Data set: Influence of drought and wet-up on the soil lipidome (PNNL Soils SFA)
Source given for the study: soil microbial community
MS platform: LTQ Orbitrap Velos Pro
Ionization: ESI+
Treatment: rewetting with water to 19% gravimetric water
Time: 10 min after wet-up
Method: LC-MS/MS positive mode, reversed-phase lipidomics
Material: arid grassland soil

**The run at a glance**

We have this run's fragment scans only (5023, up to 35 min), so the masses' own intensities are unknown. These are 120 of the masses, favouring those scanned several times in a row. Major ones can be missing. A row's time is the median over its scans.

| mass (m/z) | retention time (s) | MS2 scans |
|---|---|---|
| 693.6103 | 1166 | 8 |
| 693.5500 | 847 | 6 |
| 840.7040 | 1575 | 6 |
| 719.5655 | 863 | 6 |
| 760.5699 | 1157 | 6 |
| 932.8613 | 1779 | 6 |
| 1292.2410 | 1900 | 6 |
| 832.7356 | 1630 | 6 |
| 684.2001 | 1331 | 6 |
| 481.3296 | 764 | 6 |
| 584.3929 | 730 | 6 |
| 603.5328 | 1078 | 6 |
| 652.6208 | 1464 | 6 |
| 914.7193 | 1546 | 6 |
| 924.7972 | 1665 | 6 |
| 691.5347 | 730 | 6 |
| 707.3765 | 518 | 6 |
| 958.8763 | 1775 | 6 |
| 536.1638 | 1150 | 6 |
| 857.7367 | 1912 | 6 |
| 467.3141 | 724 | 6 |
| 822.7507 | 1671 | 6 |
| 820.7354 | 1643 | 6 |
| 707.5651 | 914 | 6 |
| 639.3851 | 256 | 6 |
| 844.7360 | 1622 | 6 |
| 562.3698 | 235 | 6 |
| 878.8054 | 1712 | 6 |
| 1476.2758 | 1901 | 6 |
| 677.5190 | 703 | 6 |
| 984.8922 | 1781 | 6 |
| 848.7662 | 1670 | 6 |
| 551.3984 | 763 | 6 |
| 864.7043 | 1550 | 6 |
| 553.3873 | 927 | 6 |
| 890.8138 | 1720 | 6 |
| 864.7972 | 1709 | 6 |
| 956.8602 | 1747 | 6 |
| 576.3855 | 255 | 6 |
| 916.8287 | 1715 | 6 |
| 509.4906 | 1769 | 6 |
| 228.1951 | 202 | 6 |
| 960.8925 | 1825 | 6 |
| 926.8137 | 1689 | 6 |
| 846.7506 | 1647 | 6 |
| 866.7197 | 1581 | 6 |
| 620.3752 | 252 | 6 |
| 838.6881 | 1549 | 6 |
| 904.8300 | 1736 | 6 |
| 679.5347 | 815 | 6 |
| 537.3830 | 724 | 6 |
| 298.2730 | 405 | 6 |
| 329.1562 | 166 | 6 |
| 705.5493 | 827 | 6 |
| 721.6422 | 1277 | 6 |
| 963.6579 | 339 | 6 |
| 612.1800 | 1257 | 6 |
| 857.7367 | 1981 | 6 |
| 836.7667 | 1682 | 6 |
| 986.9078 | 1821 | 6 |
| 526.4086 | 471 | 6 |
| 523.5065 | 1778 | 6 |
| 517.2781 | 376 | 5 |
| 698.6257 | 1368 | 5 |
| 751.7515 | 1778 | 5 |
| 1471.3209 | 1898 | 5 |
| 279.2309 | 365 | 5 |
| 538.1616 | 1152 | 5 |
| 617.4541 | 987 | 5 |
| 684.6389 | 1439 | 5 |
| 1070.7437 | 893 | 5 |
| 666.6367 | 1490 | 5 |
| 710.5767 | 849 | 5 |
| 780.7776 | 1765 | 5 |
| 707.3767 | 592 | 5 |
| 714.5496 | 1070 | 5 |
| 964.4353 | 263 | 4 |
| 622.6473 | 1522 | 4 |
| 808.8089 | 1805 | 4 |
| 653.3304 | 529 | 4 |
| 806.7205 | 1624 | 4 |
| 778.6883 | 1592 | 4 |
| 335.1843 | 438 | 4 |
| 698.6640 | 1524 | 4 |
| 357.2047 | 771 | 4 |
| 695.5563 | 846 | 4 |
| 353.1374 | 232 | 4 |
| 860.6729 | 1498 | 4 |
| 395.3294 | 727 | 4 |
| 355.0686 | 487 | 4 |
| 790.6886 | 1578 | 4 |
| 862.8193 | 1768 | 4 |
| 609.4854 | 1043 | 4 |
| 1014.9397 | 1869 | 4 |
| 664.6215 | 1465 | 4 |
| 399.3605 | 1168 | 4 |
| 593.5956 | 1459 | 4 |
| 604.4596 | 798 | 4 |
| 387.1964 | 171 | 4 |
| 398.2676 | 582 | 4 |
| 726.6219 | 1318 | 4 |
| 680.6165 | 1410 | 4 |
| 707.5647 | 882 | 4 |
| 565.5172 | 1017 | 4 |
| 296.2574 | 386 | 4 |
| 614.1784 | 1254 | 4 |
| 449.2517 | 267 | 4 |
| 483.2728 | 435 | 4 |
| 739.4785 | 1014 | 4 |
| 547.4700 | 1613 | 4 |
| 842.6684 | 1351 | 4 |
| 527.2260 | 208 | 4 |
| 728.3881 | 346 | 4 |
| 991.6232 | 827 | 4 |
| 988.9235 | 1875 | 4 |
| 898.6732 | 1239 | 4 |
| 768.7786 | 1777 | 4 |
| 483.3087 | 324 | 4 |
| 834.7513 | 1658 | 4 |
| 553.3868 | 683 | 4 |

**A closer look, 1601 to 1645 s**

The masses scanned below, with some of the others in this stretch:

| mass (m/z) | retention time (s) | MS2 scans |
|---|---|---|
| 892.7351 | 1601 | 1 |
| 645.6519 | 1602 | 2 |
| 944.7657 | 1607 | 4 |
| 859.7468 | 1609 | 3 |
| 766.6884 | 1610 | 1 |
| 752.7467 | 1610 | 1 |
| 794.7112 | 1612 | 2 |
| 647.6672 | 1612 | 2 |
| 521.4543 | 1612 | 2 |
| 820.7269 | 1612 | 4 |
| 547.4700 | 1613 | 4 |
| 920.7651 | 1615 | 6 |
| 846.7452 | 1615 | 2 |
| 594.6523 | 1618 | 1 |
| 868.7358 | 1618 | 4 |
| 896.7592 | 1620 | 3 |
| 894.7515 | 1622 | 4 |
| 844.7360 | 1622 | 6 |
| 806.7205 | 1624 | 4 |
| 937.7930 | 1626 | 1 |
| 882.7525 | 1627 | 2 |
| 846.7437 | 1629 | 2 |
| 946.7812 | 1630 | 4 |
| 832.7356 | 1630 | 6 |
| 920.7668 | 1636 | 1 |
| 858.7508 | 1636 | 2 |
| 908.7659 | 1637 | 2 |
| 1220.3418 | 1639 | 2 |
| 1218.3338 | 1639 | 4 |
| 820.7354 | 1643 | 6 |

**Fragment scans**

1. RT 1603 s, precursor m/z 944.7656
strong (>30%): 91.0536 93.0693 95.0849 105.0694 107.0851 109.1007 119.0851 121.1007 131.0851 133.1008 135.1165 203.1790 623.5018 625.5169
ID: [M+NH4]+ of TG 58:10, C61H98O6 (rule-based lipid annotation). Sum composition; the individual chains are not resolved.
Peak formulas, by exact mass: m/z 625.5169 C41H69O4+; m/z 623.5018 C41H67O4+; m/z 203.1790 C15H23+; m/z 135.1165 C10H15+; m/z 133.1008 C10H13+; m/z 131.0851 C10H11+; m/z 121.1007 C9H13+; m/z 119.0851 C9H11+; m/z 109.1007 C8H13+; m/z 107.0851 C8H11+; m/z 105.0694 C8H9+; m/z 95.0849 C7H11+; m/z 93.0693 C7H9+; m/z 91.0536 C7H7+

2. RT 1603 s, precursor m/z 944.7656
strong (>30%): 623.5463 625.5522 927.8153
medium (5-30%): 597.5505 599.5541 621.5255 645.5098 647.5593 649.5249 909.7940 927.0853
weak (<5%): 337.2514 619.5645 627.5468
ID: Best ion formula, uncertain: C61H102NO6+. Class: Glycerolipids.
Peak formulas, by exact mass: m/z 649.5249 C39H71NO6+•; m/z 647.5593 C41H75O5+; m/z 627.5468 C45H71O+; m/z 625.5522 C42H73O3+; m/z 621.5255 C45H67N+•; m/z 599.5541 C44H71+

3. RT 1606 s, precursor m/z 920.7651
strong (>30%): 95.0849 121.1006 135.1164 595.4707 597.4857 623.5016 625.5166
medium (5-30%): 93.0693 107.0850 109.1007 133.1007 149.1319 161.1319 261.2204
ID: triacylglycerol; TG 56:8; C59H98O6; [M+NH4]+. Sum composition; the individual chains are not resolved.
Peak formulas, by exact mass: m/z 625.5166 C41H69O4+; m/z 623.5016 C41H67O4+; m/z 597.4857 C39H65O4+; m/z 595.4707 C39H63O4+; m/z 261.2204 C18H29O+; m/z 161.1319 C12H17+; m/z 149.1319 C11H17+; m/z 135.1164 C10H15+; m/z 133.1007 C10H13+; m/z 121.1006 C9H13+; m/z 109.1007 C8H13+; m/z 107.0850 C8H11+; m/z 95.0849 C7H11+; m/z 93.0693 C7H9+

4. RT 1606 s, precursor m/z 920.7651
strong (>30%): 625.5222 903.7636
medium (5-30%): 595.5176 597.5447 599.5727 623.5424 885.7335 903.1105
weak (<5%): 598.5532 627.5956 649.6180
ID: Best ion formula, uncertain: C59H102NO6+.
Peak formulas, by exact mass: m/z 903.7636 C59H101NO5+•; m/z 885.7335 C59H97O5+ (loss of H2O + NH3); m/z 599.5727 C41H75O2+; m/z 597.5447 C37H73O5+

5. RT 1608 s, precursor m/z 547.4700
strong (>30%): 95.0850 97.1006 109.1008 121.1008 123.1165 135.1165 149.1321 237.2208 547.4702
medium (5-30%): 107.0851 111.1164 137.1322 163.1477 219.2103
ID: Composition C35H63O4+; not identified further. Class: Glycerolipids.
Peak formulas, by exact mass: m/z 547.4702 C35H63O4+ precursor; m/z 237.2208 C16H29O+; m/z 219.2103 C16H27+; m/z 163.1477 C12H19+; m/z 149.1321 C11H17+; m/z 137.1322 C10H17+; m/z 135.1165 C10H15+; m/z 123.1165 C9H15+; m/z 121.1008 C9H13+; m/z 111.1164 C8H15+; m/z 109.1008 C8H13+; m/z 107.0851 C8H11+; m/z 97.1006 C7H13+; m/z 95.0850 C7H11+

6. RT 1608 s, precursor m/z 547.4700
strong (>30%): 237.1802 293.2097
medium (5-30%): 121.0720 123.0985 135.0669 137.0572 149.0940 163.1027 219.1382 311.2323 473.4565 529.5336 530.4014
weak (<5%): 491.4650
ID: Best ion formula, uncertain: C35H63O4+.

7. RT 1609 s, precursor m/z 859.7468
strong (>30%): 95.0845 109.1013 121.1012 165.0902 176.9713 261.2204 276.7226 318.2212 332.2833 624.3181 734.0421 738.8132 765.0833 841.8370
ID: Best ion formula, uncertain: C53H99N2O6+. This ion alone may not settle the call.

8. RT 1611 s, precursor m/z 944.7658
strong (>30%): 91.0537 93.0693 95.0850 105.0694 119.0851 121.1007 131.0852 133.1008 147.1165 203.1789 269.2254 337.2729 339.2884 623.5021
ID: triacylglycerol; TG 58:10; C61H98O6; [M+NH4]+.
Peak formulas, by exact mass: m/z 623.5021 C41H67O4+; m/z 339.2884 C21H39O3+; m/z 337.2729 C21H37O3+; m/z 269.2254 C20H29+; m/z 203.1789 C15H23+; m/z 147.1165 C11H15+; m/z 133.1008 C10H13+; m/z 131.0852 C10H11+; m/z 121.1007 C9H13+; m/z 119.0851 C9H11+; m/z 105.0694 C8H9+; m/z 95.0850 C7H11+; m/z 93.0693 C7H9+; m/z 91.0537 C7H7+

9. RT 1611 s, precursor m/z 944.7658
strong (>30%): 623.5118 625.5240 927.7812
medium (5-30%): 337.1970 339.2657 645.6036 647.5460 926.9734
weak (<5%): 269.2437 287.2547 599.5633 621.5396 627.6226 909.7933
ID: Composition C61H102NO6+; not identified further. Class: Glycerolipids. A better scan would help confirm this.
Peak formulas, by exact mass: m/z 623.5118 C37H69NO6+•; m/z 339.2657 C24H35O+

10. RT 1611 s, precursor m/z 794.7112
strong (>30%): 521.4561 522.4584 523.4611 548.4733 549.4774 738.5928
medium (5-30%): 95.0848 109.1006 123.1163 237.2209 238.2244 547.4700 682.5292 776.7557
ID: Composition C49H94NO6+; not identified further. The selected precursor is its M+2 isotope peak.

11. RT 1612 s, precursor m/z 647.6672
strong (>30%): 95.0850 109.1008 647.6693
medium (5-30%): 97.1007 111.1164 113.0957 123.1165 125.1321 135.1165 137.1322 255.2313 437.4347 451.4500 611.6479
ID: Composition C44H87O2+; not identified further.
Peak formulas, by exact mass: m/z 647.6693 C44H87O2+ precursor; m/z 611.6479 C44H83+ (loss of 2 H2O); m/z 451.4500 C30H59O2+; m/z 437.4347 C29H57O2+; m/z 255.2313 C16H31O2+; m/z 137.1322 C10H17+; m/z 135.1165 C10H15+; m/z 125.1321 C9H17+; m/z 123.1165 C9H15+; m/z 113.0957 C7H13O+; m/z 111.1164 C8H15+; m/z 109.1008 C8H13+; m/z 97.1007 C7H13+; m/z 95.0850 C7H11+

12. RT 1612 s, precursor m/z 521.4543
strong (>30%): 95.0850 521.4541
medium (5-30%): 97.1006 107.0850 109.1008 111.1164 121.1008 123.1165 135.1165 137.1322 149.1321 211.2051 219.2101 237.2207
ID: Composition C33H61O4+; not identified further.
Peak formulas, by exact mass: m/z 521.4541 C33H61O4+ precursor; m/z 237.2207 C16H29O+; m/z 219.2101 C16H27+; m/z 211.2051 C14H27O+; m/z 149.1321 C11H17+; m/z 137.1322 C10H17+; m/z 135.1165 C10H15+; m/z 123.1165 C9H15+; m/z 121.1008 C9H13+; m/z 111.1164 C8H15+; m/z 109.1008 C8H13+; m/z 107.0850 C8H11+; m/z 97.1006 C7H13+; m/z 95.0850 C7H11+

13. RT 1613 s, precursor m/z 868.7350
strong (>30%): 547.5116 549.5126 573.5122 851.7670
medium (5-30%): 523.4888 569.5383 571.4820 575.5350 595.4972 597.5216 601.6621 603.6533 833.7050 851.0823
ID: Best ion formula, uncertain: C55H98NO6+.

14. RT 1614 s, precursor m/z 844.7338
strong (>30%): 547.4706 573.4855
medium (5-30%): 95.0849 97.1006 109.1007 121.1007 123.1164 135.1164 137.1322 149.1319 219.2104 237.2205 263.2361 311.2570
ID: Level 3: TG 50:4 | C53H94O6 | [M+NH4]+.
Peak formulas, by exact mass: m/z 573.4855 C37H65O4+; m/z 547.4706 C35H63O4+; m/z 311.2570 C19H35O3+; m/z 263.2361 C18H31O+; m/z 237.2205 C16H29O+; m/z 219.2104 C16H27+; m/z 149.1319 C11H17+; m/z 137.1322 C10H17+; m/z 135.1164 C10H15+; m/z 123.1164 C9H15+; m/z 121.1007 C9H13+; m/z 109.1007 C8H13+; m/z 97.1006 C7H13+; m/z 95.0849 C7H11+

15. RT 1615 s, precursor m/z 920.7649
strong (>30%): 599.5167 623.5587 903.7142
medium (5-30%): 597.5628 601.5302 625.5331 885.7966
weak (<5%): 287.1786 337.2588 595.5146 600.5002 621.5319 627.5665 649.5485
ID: Best ion formula, uncertain: C59H102NO6+.
Peak formulas, by exact mass: m/z 623.5587 C39H75O5+; m/z 601.5302 C43H69O+; m/z 599.5167 C43H67O+

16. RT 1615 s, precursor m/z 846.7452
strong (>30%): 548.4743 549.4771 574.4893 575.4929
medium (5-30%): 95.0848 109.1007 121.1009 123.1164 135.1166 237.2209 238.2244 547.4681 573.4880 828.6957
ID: Best ion formula, uncertain: C53H98NO6+. The selected precursor is its M+2 isotope peak.

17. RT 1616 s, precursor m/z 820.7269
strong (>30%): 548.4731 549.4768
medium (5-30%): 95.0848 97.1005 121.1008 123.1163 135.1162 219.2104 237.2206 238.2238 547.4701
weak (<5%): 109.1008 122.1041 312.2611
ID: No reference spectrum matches. No formula scored well. Small ions: 135.1162 C10H15+, 123.1163 C9H15+, 121.1008 C9H13+, 97.1005 C7H13+, 95.0848 C7H11+.

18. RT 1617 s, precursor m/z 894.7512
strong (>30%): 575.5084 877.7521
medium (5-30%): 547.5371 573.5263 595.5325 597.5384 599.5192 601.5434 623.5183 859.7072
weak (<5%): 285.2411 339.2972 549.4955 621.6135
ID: Composition C57H100NO6+; not identified further. Class: Glycerolipids.
Peak formulas, by exact mass: m/z 877.7521 C57H99NO5+•; m/z 621.6135 C41H81O3+; m/z 595.5325 C40H69NO2+•; m/z 573.5263 C41H67N+•

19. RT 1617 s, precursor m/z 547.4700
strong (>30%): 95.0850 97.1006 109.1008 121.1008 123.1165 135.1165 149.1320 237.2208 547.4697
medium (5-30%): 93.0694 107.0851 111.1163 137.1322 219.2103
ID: Composition C35H63O4+; not identified further. Class: Glycerolipids.
Peak formulas, by exact mass: m/z 547.4697 C35H63O4+ precursor; m/z 237.2208 C16H29O+; m/z 219.2103 C16H27+; m/z 149.1320 C11H17+; m/z 137.1322 C10H17+; m/z 135.1165 C10H15+; m/z 123.1165 C9H15+; m/z 121.1008 C9H13+; m/z 111.1163 C8H15+; m/z 109.1008 C8H13+; m/z 107.0851 C8H11+; m/z 97.1006 C7H13+; m/z 95.0850 C7H11+; m/z 93.0694 C7H9+

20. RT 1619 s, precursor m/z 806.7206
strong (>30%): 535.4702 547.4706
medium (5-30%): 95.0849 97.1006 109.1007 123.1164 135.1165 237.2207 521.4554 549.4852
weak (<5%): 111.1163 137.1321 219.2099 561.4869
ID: triacylglycerol; TG 47:2; C50H92O6; [M+NH4]+. Sum composition; the individual chains are not resolved.
Peak formulas, by exact mass: m/z 561.4869 C36H65O4+; m/z 549.4852 C35H65O4+; m/z 547.4706 C35H63O4+; m/z 535.4702 C34H63O4+; m/z 521.4554 C33H61O4+; m/z 237.2207 C16H29O+; m/z 219.2099 C16H27+; m/z 137.1321 C10H17+; m/z 135.1165 C10H15+; m/z 123.1164 C9H15+; m/z 109.1007 C8H13+; m/z 97.1006 C7H13+; m/z 95.0849 C7H11+

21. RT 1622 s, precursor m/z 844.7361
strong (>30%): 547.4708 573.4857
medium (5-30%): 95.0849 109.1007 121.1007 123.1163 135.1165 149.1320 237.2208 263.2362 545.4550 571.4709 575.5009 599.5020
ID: [M+NH4]+ of TG 50:4, C53H94O6 (rule-based lipid annotation). Sum composition; the individual chains are not resolved.
Peak formulas, by exact mass: m/z 599.5020 C39H67O4+; m/z 575.5009 C37H67O4+; m/z 573.4857 C37H65O4+; m/z 571.4709 C37H63O4+; m/z 547.4708 C35H63O4+; m/z 545.4550 C35H61O4+; m/z 263.2362 C18H31O+; m/z 237.2208 C16H29O+; m/z 149.1320 C11H17+; m/z 135.1165 C10H15+; m/z 123.1163 C9H15+; m/z 121.1007 C9H13+; m/z 109.1007 C8H13+; m/z 95.0849 C7H11+

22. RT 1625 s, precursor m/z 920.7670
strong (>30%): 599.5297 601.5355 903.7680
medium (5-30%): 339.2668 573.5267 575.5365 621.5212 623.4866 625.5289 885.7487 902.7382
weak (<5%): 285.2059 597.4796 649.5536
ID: Composition C59H102NO6+; not identified further. Class: Glycerolipids.
Peak formulas, by exact mass: m/z 903.7680 C59H101NO5+•; m/z 649.5536 C44H73O3+; m/z 623.4866 C40H65NO4+•; m/z 621.5212 C42H69O3+; m/z 601.5355 C36H73O6+; m/z 575.5365 C38H71O3+; m/z 339.2668 C24H35O+; m/z 285.2059 C16H29O4+

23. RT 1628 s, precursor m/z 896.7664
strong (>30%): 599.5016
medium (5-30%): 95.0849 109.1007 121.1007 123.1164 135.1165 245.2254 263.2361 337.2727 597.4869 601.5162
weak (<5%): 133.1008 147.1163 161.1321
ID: Lipid: TG 54:6 (C57H98O6, [M+NH4]+). Only the total of carbons and double bonds is known.
Peak formulas, by exact mass: m/z 601.5162 C39H69O4+; m/z 599.5016 C39H67O4+; m/z 597.4869 C39H65O4+; m/z 337.2727 C21H37O3+; m/z 263.2361 C18H31O+; m/z 245.2254 C18H29+; m/z 161.1321 C12H17+; m/z 147.1163 C11H15+; m/z 135.1165 C10H15+; m/z 133.1008 C10H13+; m/z 123.1164 C9H15+; m/z 121.1007 C9H13+; m/z 109.1007 C8H13+; m/z 95.0849 C7H11+

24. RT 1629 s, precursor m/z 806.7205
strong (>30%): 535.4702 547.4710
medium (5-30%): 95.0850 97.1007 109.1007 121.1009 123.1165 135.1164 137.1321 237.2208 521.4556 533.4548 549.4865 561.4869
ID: Lipid: TG 47:2 (C50H92O6, [M+NH4]+).
Peak formulas, by exact mass: m/z 561.4869 C36H65O4+; m/z 549.4865 C35H65O4+; m/z 547.4710 C35H63O4+; m/z 535.4702 C34H63O4+; m/z 533.4548 C34H61O4+; m/z 521.4556 C33H61O4+; m/z 237.2208 C16H29O+; m/z 137.1321 C10H17+; m/z 135.1164 C10H15+; m/z 123.1165 C9H15+; m/z 121.1009 C9H13+; m/z 109.1007 C8H13+; m/z 97.1007 C7H13+; m/z 95.0850 C7H11+

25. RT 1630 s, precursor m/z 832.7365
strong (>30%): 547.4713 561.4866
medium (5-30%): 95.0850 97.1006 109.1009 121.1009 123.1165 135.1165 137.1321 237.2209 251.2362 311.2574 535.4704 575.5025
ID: Lipid: TG 49:3 (C52H94O6, [M+NH4]+).
Peak formulas, by exact mass: m/z 575.5025 C37H67O4+; m/z 561.4866 C36H65O4+; m/z 547.4713 C35H63O4+; m/z 535.4704 C34H63O4+; m/z 311.2574 C19H35O3+; m/z 251.2362 C17H31O+; m/z 237.2209 C16H29O+; m/z 137.1321 C10H17+; m/z 135.1165 C10H15+; m/z 123.1165 C9H15+; m/z 121.1009 C9H13+; m/z 109.1009 C8H13+; m/z 97.1006 C7H13+; m/z 95.0850 C7H11+

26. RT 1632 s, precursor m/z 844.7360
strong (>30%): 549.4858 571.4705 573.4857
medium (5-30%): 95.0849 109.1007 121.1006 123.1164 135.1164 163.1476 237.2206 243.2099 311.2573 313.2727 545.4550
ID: Lipid: TG 50:4 (C53H94O6, [M+NH4]+). Only the total of carbons and double bonds is known.
Peak formulas, by exact mass: m/z 573.4857 C37H65O4+; m/z 571.4705 C37H63O4+; m/z 549.4858 C35H65O4+; m/z 545.4550 C35H61O4+; m/z 313.2727 C19H37O3+; m/z 311.2573 C19H35O3+; m/z 243.2099 C18H27+; m/z 237.2206 C16H29O+; m/z 163.1476 C12H19+; m/z 135.1164 C10H15+; m/z 123.1164 C9H15+; m/z 121.1006 C9H13+; m/z 109.1007 C8H13+; m/z 95.0849 C7H11+

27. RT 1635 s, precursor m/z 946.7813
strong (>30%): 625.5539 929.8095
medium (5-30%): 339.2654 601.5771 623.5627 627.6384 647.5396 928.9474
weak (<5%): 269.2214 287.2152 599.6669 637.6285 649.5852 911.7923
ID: Best ion formula, uncertain: C61H104NO6+.
Peak formulas, by exact mass: m/z 647.5396 C44H71O3+; m/z 625.5539 C42H73O3+

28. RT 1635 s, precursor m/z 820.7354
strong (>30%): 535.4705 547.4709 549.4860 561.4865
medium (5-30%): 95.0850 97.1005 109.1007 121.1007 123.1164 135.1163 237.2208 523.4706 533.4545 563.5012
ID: Lipid: TG 48:2 (C51H94O6, [M+NH4]+). Sum composition; the individual chains are not resolved.
Peak formulas, by exact mass: m/z 563.5012 C36H67O4+; m/z 561.4865 C36H65O4+; m/z 549.4860 C35H65O4+; m/z 547.4709 C35H63O4+; m/z 535.4705 C34H63O4+; m/z 533.4545 C34H61O4+; m/z 523.4706 C33H63O4+; m/z 237.2208 C16H29O+; m/z 135.1163 C10H15+; m/z 123.1164 C9H15+; m/z 121.1007 C9H13+; m/z 109.1007 C8H13+; m/z 97.1005 C7H13+; m/z 95.0850 C7H11+

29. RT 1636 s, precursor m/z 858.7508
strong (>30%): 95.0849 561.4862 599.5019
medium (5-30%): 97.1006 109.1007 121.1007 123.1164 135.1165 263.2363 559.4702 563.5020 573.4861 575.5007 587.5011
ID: Level 3: TG 51:4 | C54H96O6 | [M+NH4]+. Only the total of carbons and double bonds is known.
Peak formulas, by exact mass: m/z 599.5019 C39H67O4+; m/z 587.5011 C38H67O4+; m/z 575.5007 C37H67O4+; m/z 573.4861 C37H65O4+; m/z 563.5020 C36H67O4+; m/z 561.4862 C36H65O4+; m/z 559.4702 C36H63O4+; m/z 263.2363 C18H31O+; m/z 135.1165 C10H15+; m/z 123.1164 C9H15+; m/z 121.1007 C9H13+; m/z 109.1007 C8H13+; m/z 97.1006 C7H13+; m/z 95.0849 C7H11+

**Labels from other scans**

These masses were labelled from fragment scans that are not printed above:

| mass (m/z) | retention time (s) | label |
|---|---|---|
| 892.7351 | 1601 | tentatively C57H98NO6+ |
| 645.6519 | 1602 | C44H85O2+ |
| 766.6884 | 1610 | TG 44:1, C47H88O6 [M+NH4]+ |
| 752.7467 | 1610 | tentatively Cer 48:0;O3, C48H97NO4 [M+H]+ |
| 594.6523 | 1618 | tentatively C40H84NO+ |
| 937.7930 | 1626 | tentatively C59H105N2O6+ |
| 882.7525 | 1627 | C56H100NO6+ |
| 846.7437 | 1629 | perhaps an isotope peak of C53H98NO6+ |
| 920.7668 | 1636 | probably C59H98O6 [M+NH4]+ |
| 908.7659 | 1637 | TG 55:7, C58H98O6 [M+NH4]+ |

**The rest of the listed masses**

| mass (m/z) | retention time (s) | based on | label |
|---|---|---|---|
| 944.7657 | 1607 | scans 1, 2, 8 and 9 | TG 58:10, C61H98O6 [M+NH4]+ |
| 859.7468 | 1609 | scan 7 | tentatively C53H99N2O6+ |
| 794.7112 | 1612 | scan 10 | perhaps an isotope peak of C49H94NO6+ |
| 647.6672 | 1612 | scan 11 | C44H87O2+ |
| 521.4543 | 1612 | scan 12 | C33H61O4+ |
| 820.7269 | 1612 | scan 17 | unknown |
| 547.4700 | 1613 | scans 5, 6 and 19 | C35H63O4+ |
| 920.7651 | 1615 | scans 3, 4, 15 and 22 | TG 56:8, C59H98O6 [M+NH4]+ |
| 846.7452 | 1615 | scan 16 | perhaps an isotope peak of C53H98NO6+ |
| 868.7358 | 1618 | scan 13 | tentatively C55H98NO6+ |
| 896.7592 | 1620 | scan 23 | TG 54:6, C57H98O6 [M+NH4]+ |
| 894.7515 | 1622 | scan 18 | C57H100NO6+ |
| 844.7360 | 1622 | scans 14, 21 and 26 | TG 50:4, C53H94O6 [M+NH4]+ |
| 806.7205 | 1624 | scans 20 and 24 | TG 47:2, C50H92O6 [M+NH4]+ |
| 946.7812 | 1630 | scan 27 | tentatively C61H104NO6+ |
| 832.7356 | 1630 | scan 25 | TG 49:3, C52H94O6 [M+NH4]+ |
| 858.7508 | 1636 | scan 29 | TG 51:4, C54H96O6 [M+NH4]+ |
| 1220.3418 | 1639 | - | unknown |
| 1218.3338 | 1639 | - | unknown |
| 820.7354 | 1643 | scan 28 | TG 48:2, C51H94O6 [M+NH4]+ |